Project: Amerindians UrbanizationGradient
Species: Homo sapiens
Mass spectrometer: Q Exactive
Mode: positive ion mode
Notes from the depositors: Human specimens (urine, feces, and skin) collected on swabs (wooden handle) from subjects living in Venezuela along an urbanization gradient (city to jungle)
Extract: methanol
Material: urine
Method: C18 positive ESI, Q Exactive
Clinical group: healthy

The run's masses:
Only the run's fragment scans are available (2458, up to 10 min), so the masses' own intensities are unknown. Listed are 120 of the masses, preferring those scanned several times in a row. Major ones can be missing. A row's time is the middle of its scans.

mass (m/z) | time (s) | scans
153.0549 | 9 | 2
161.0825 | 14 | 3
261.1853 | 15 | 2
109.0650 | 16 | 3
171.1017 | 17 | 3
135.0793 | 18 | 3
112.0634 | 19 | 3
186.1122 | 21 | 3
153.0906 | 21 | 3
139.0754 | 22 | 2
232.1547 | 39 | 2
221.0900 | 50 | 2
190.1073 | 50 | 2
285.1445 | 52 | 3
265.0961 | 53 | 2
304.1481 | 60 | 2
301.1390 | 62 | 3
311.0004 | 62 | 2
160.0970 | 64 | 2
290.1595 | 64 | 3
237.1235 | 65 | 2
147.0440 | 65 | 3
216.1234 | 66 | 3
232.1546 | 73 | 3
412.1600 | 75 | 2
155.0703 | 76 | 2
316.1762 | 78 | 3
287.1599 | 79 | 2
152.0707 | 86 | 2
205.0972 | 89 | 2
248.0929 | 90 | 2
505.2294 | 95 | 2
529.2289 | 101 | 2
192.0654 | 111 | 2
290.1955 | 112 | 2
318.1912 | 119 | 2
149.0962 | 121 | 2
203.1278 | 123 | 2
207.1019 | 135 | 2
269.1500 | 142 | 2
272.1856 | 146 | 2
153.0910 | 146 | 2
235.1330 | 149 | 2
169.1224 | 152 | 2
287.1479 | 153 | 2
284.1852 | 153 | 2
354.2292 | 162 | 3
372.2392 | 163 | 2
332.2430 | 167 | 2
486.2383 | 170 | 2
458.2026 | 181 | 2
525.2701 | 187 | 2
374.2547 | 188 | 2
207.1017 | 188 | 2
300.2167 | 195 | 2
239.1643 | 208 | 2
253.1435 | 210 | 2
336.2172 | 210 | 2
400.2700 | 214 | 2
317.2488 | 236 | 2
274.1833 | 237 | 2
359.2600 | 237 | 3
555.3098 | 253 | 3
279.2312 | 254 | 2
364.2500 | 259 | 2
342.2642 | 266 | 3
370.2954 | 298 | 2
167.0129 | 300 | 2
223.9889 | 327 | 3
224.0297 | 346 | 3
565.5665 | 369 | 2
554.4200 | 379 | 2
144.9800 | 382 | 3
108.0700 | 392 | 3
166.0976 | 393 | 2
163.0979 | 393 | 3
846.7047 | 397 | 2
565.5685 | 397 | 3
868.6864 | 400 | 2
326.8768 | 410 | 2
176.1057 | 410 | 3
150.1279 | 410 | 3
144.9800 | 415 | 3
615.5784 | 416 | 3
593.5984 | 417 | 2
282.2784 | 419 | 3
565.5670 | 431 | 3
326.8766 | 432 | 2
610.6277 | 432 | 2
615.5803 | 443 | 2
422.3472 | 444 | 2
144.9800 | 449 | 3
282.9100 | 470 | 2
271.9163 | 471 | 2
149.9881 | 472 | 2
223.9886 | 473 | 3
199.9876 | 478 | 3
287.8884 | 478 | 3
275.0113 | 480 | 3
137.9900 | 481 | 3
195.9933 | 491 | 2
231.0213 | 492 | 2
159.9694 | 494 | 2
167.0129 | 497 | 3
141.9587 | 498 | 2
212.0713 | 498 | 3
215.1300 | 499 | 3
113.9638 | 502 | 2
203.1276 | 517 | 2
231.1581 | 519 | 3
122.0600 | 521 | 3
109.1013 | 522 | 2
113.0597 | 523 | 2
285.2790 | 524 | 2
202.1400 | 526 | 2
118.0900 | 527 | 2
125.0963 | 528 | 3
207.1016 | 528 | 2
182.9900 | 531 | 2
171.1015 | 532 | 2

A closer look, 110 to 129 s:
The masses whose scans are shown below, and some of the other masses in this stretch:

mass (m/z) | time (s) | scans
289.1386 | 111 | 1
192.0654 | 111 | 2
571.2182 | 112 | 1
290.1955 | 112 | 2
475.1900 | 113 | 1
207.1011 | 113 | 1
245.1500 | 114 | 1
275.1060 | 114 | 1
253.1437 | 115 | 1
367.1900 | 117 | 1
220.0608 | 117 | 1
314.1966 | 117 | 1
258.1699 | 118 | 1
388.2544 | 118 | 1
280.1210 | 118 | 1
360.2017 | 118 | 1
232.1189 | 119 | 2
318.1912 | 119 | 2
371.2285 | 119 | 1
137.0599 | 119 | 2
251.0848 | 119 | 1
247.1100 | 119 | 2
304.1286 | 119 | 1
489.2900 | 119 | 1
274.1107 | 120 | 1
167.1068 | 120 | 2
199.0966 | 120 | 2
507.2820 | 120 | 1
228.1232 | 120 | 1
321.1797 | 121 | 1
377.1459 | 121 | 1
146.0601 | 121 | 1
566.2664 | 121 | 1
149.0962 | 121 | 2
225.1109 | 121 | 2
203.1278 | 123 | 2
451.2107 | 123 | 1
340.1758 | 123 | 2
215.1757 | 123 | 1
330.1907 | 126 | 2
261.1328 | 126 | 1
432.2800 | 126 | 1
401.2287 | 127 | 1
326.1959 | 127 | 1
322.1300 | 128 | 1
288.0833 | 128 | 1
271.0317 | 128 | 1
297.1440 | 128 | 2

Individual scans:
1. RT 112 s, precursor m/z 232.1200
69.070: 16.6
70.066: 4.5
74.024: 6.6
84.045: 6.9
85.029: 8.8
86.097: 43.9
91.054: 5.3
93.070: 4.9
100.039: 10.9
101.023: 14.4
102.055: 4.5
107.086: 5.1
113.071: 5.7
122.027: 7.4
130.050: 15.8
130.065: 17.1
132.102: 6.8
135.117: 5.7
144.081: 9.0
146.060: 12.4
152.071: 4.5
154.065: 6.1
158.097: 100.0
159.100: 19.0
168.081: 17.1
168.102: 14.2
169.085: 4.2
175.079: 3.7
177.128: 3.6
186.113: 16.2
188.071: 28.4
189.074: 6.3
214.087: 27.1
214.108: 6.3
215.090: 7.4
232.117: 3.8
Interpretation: Small ions: 158.097 C11H12N+, 130.050 C5H8NO3+, 101.023 C4H5O3+, 86.097 C5H12N+, 69.070 C5H9+. Often a marker: 86.097 (leucine or isoleucine immonium); isomers are possible.

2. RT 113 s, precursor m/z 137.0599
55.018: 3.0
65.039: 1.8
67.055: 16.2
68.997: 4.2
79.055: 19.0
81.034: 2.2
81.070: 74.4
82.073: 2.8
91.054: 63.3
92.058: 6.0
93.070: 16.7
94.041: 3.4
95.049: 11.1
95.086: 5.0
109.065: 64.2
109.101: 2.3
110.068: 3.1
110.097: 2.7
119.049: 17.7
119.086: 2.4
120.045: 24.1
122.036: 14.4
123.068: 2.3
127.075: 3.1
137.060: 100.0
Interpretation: Fragment formulas: 119.049 C8H7O+, 109.065 C7H9O+, 93.070 C7H9+, 91.054 C7H7+, 81.070 C6H9+, 79.055 C6H7+. The ion is C8H9O2+.

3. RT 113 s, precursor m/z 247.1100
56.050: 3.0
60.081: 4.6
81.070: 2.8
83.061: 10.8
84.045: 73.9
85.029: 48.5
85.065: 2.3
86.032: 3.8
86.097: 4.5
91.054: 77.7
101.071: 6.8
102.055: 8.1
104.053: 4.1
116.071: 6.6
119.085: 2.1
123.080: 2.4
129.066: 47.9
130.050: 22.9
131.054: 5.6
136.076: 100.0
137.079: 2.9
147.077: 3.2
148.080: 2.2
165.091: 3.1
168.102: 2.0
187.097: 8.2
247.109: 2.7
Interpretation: Likely formula C13H14N2O3 ([M+H]+, ion C13H15N2O3+).
Chance of each structure:
  Phenylacetylglutamine, NC(=O)CCC(NC(=O)Cc1ccccc1)C(=O)O as [M+H-H2O]+ (0.08)
  Antineoplaston A10, O=C1CCC(NC(=O)Cc2ccccc2)C(=O)N1 as [M+H]+ (0.05)
  something else (0.87)

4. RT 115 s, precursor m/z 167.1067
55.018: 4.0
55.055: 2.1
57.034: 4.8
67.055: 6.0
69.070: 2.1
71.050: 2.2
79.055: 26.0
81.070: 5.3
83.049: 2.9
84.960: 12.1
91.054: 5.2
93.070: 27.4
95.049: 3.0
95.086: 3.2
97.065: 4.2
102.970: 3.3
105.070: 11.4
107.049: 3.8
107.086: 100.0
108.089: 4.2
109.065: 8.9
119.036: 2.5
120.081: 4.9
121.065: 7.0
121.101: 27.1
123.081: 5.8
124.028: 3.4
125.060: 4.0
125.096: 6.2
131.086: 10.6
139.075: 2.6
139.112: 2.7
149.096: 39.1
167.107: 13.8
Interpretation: The ion is C10H15O2+.

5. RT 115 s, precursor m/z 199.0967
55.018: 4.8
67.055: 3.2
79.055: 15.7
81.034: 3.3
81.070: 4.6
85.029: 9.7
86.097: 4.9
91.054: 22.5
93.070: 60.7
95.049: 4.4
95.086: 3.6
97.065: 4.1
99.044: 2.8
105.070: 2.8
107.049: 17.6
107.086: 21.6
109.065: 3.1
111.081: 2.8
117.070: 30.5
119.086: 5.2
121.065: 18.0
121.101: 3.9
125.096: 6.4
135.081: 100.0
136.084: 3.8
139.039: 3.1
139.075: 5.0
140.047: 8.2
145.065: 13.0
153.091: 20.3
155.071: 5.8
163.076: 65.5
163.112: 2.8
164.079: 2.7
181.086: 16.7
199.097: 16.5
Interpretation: Assigned ions: 163.076 C10H11O2+, 135.081 C9H11O+, 117.070 C9H9+, 107.086 C8H11+, 93.070 C7H9+, 91.054 C7H7+. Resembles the [M+H]+ spectrum of Alyxialactone (CC1C(O)CC2C(CO)C(=O)OCC12, m/z 201.1121); the precursor differs by -H2. Ion C10H15O4+, neutral C10H14O4. The link is tentative.

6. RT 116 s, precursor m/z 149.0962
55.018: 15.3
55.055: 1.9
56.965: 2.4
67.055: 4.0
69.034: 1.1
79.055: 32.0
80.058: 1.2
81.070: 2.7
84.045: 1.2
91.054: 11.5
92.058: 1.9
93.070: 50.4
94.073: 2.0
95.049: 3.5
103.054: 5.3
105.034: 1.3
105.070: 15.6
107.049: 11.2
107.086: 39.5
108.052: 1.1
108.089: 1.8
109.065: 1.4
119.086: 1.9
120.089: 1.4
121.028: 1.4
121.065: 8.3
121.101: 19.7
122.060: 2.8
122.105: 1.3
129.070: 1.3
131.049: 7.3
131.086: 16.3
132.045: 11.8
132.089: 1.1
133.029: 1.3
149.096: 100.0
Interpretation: The ion is C10H13O+.

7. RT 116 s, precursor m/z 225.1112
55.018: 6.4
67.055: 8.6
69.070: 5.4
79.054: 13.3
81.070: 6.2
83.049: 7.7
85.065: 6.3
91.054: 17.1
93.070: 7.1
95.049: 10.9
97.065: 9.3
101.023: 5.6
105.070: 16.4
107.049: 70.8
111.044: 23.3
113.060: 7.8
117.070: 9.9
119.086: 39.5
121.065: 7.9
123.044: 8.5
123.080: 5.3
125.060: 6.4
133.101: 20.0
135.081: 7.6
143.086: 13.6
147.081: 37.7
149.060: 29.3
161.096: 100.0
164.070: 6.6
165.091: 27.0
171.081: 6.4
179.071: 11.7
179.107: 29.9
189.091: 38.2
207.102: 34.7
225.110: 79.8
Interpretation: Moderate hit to 7,8-dihydroxy-3,5,7-trimethyl-8,8a-dihydro-1H-isochromen-6(7H)-one, CC1=CC2=C(C)C(=O)C(C)(O)C(O)C2CO1; C12H16O4 as [M+H]+. The formula is firmer than the structure. Alternative with the same formula: 3-Butylidene-6,7-dihydroxy-4,5,6,7-tetrahydro-2-benzofuran-1(3H)-one (CCC=Cc1oc(O)c2c1CCC(O)C2O). (Organoheterocyclic compounds > Azaphilones)

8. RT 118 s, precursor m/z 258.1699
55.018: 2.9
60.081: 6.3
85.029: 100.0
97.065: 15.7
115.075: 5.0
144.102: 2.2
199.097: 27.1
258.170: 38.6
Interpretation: CAR 6:1, C13H23NO4, [M+H]+; acylcarnitine by its class-specific fragments.

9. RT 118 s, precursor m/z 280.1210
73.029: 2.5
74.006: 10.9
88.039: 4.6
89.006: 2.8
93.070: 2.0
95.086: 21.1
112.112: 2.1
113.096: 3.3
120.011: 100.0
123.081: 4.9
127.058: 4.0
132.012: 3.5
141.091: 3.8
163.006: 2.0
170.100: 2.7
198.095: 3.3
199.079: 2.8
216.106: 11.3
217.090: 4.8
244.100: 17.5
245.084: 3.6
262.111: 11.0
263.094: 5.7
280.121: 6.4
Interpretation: Fragment formulas: 244.100 C11H18NO3S+, 216.106 C10H18NO2S+, 120.011 C3H6NO2S+, 95.086 C7H11+. Likely formula C11H21NO5S ([M+H]+, ion C11H22NO5S+). Likely class: Carboxylic acids and derivatives.
Chance of each structure for C11H21NO5S [M+H]+:
  CCCCCC(O)C(SCC(N)C(=O)O)C(=O)O (in silico) (0.15)
  something else (0.85)

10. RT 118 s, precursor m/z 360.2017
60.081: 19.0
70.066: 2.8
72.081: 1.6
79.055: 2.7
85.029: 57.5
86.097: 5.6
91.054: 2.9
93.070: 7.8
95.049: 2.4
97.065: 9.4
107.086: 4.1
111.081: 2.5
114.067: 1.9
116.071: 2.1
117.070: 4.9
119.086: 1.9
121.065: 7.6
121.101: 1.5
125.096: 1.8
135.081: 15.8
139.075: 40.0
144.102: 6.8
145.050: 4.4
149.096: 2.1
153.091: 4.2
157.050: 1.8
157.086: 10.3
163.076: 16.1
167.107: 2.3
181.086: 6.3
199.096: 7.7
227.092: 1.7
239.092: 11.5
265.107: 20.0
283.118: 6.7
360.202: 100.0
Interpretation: Likely formula C17H29NO7 ([M+H]+, ion C17H30NO7+). Likely class: Fatty Acyls.

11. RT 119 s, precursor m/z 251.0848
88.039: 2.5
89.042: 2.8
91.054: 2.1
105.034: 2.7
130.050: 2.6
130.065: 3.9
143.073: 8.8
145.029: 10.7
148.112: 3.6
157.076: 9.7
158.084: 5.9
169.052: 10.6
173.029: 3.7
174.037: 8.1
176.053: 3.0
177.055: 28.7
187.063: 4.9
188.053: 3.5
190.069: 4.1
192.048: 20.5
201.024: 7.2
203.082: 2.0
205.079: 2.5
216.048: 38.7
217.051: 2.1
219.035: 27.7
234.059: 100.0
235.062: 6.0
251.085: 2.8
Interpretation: Peaks explained: 234.059 C12H12NO2S+, 216.048 C12H10NOS+, 192.048 C10H10NOS+, 145.029 C9H5O2+. Likely formula C12H14N2O2S ([M+H]+, ion C12H15N2O2S+).
Chance of each structure for C12H14N2O2S [M+H]+:
  CSc1[nH]c2ccccc2c1CC(N)C(=O)O (in silico) (0.18)
  something else (0.82)

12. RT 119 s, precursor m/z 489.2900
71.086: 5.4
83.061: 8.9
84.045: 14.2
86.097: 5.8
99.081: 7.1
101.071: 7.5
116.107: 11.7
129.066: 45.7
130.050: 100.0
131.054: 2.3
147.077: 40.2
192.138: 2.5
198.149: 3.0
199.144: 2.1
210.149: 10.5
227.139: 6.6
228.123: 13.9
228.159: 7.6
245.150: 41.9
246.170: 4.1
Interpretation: Assigned ions: 130.050 C5H8NO3+, 129.066 C5H9N2O2+. The ion is C22H41N4O8+. Likely class: Carboxylic acids and derivatives.

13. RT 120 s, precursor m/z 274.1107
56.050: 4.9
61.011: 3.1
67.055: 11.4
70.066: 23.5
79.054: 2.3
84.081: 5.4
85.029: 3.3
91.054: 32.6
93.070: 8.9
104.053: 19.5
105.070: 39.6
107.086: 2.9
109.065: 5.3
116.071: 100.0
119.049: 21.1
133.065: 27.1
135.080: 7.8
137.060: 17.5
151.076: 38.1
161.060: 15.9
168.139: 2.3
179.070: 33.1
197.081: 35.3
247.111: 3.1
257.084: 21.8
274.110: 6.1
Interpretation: Best ion formula, uncertain: C12H20NO4S+.

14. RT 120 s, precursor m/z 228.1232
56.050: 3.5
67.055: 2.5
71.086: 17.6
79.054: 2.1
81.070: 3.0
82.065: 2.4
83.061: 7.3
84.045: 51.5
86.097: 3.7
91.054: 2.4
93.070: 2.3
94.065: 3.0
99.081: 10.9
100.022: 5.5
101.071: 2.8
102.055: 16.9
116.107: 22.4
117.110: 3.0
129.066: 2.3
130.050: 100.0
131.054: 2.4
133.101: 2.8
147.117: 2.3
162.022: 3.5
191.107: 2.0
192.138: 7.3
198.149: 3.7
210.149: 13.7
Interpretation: The ion is C11H18NO4+. Likely class: Carboxylic acids and derivatives.

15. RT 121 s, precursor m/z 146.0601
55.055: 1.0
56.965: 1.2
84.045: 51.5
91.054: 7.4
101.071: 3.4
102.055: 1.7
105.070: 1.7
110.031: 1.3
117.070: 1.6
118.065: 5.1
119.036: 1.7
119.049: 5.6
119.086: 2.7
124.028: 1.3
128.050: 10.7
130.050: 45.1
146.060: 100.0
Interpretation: Losses from the precursor: H2O to 128.050, HCN to 119.049. The ion is C9H8NO+.

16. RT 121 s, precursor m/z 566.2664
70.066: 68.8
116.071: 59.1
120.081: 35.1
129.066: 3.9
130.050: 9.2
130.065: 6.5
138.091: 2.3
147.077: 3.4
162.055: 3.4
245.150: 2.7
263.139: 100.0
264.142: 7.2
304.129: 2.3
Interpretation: Small ions: 130.065 C9H8N+, 130.050 C5H8NO3+, 120.081 C8H10N+, 116.071 C5H10NO2+, 70.066 C4H8N+. Often a marker: 120.081 (phenylalanine immonium), 70.066 (proline immonium); isomers are possible.

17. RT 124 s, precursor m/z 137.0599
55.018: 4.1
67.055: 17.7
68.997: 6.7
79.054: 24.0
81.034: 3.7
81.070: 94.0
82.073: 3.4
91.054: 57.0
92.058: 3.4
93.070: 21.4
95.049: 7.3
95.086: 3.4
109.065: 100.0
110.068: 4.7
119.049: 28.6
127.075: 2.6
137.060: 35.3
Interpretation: The ion is C8H9O2+.

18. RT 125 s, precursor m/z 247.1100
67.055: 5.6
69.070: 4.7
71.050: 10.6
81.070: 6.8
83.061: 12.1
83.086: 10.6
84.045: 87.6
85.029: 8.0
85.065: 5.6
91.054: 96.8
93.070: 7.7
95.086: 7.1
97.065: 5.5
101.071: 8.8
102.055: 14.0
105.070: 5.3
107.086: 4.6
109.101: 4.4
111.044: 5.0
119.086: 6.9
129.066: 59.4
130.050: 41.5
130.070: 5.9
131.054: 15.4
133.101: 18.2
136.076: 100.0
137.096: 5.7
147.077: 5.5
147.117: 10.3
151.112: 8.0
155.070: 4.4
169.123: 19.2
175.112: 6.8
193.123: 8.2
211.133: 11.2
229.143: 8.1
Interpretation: Likely formula C13H14N2O3 ([M+H]+, ion C13H15N2O3+).

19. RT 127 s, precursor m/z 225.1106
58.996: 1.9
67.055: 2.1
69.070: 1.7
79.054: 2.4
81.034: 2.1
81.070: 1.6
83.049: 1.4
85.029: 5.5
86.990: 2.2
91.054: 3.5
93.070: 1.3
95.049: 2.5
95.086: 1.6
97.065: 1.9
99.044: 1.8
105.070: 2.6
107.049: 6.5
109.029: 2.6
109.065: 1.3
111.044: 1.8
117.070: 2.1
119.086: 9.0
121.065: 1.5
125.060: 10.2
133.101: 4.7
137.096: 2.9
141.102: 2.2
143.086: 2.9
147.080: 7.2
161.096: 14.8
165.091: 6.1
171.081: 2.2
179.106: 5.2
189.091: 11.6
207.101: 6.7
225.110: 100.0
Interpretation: Losses from the precursor: H2O to 207.101, CH2O2 to 179.106. Likely formula C10H18O4 ([M+Na]+, ion C10H18NaO4+). Another ion of the same compound would help confirm this.

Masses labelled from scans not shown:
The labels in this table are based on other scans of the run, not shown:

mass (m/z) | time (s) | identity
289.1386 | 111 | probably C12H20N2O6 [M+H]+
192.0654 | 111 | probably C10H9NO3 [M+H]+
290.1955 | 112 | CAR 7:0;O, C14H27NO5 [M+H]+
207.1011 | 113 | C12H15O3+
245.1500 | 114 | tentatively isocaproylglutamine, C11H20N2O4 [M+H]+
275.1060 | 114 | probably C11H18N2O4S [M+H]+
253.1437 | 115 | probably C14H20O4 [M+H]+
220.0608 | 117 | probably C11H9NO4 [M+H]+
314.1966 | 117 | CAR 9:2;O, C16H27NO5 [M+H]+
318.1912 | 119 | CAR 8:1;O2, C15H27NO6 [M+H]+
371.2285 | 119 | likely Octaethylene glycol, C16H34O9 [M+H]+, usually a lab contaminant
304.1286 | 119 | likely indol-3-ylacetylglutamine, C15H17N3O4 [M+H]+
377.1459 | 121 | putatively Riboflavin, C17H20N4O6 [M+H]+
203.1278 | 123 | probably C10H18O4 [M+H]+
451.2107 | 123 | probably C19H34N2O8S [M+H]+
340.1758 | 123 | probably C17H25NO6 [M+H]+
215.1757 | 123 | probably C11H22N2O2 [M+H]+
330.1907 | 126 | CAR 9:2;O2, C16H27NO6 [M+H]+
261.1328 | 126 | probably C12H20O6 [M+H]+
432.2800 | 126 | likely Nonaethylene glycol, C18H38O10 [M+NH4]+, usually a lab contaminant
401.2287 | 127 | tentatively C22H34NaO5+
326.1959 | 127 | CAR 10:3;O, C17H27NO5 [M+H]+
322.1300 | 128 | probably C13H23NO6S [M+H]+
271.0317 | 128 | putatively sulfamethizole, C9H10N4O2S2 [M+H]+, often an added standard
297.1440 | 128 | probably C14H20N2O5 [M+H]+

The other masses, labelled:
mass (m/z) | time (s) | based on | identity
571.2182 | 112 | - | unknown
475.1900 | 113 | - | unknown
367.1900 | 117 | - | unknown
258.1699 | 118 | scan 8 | CAR 6:1, C13H23NO4 [M+H]+
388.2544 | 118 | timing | probably [M+NH4]+ of the molecule that gives 371.2285 (likely Octaethylene glycol), usually a lab contaminant
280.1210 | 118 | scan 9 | probably C11H21NO5S [M+H]+
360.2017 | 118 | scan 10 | probably C17H29NO7 [M+H]+
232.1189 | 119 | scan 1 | unknown
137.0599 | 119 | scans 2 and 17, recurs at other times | C8H9O2+ (perhaps background, or a peak's tail)
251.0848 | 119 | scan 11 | probably C12H14N2O2S [M+H]+
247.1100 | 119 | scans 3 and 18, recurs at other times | probably C13H14N2O3 [M+H]+ (perhaps background, or a peak's tail)
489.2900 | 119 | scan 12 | C22H41N4O8+
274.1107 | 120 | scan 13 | tentatively C12H20NO4S+
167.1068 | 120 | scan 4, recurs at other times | C10H15O2+ (perhaps background, or a peak's tail)
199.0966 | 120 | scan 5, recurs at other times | probably C10H14O4 [M+H]+ (perhaps background, or a peak's tail)
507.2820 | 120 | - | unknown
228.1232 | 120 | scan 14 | C11H18NO4+
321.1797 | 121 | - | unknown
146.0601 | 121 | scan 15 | probably C9H8NO+
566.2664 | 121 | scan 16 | unknown
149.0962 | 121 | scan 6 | C10H13O+
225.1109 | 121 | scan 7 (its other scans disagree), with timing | tentatively 7,8-dihydroxy-3,5,7-trimethyl-8,8a-dihydro-1H-isochromen-6(7H)-one or an isomer, C12H16O4 [M+H]+, though it may just be [M+H-2H2O]+ of the molecule that gives 261.1328 (C12H20O6)
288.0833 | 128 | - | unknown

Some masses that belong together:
- At 119 s, 2 masses probably come from one molecule, likely Octaethylene glycol (C16H34O9), usually a lab contaminant: 371.2285 [M+H]+ and 388.2544 [M+NH4]+.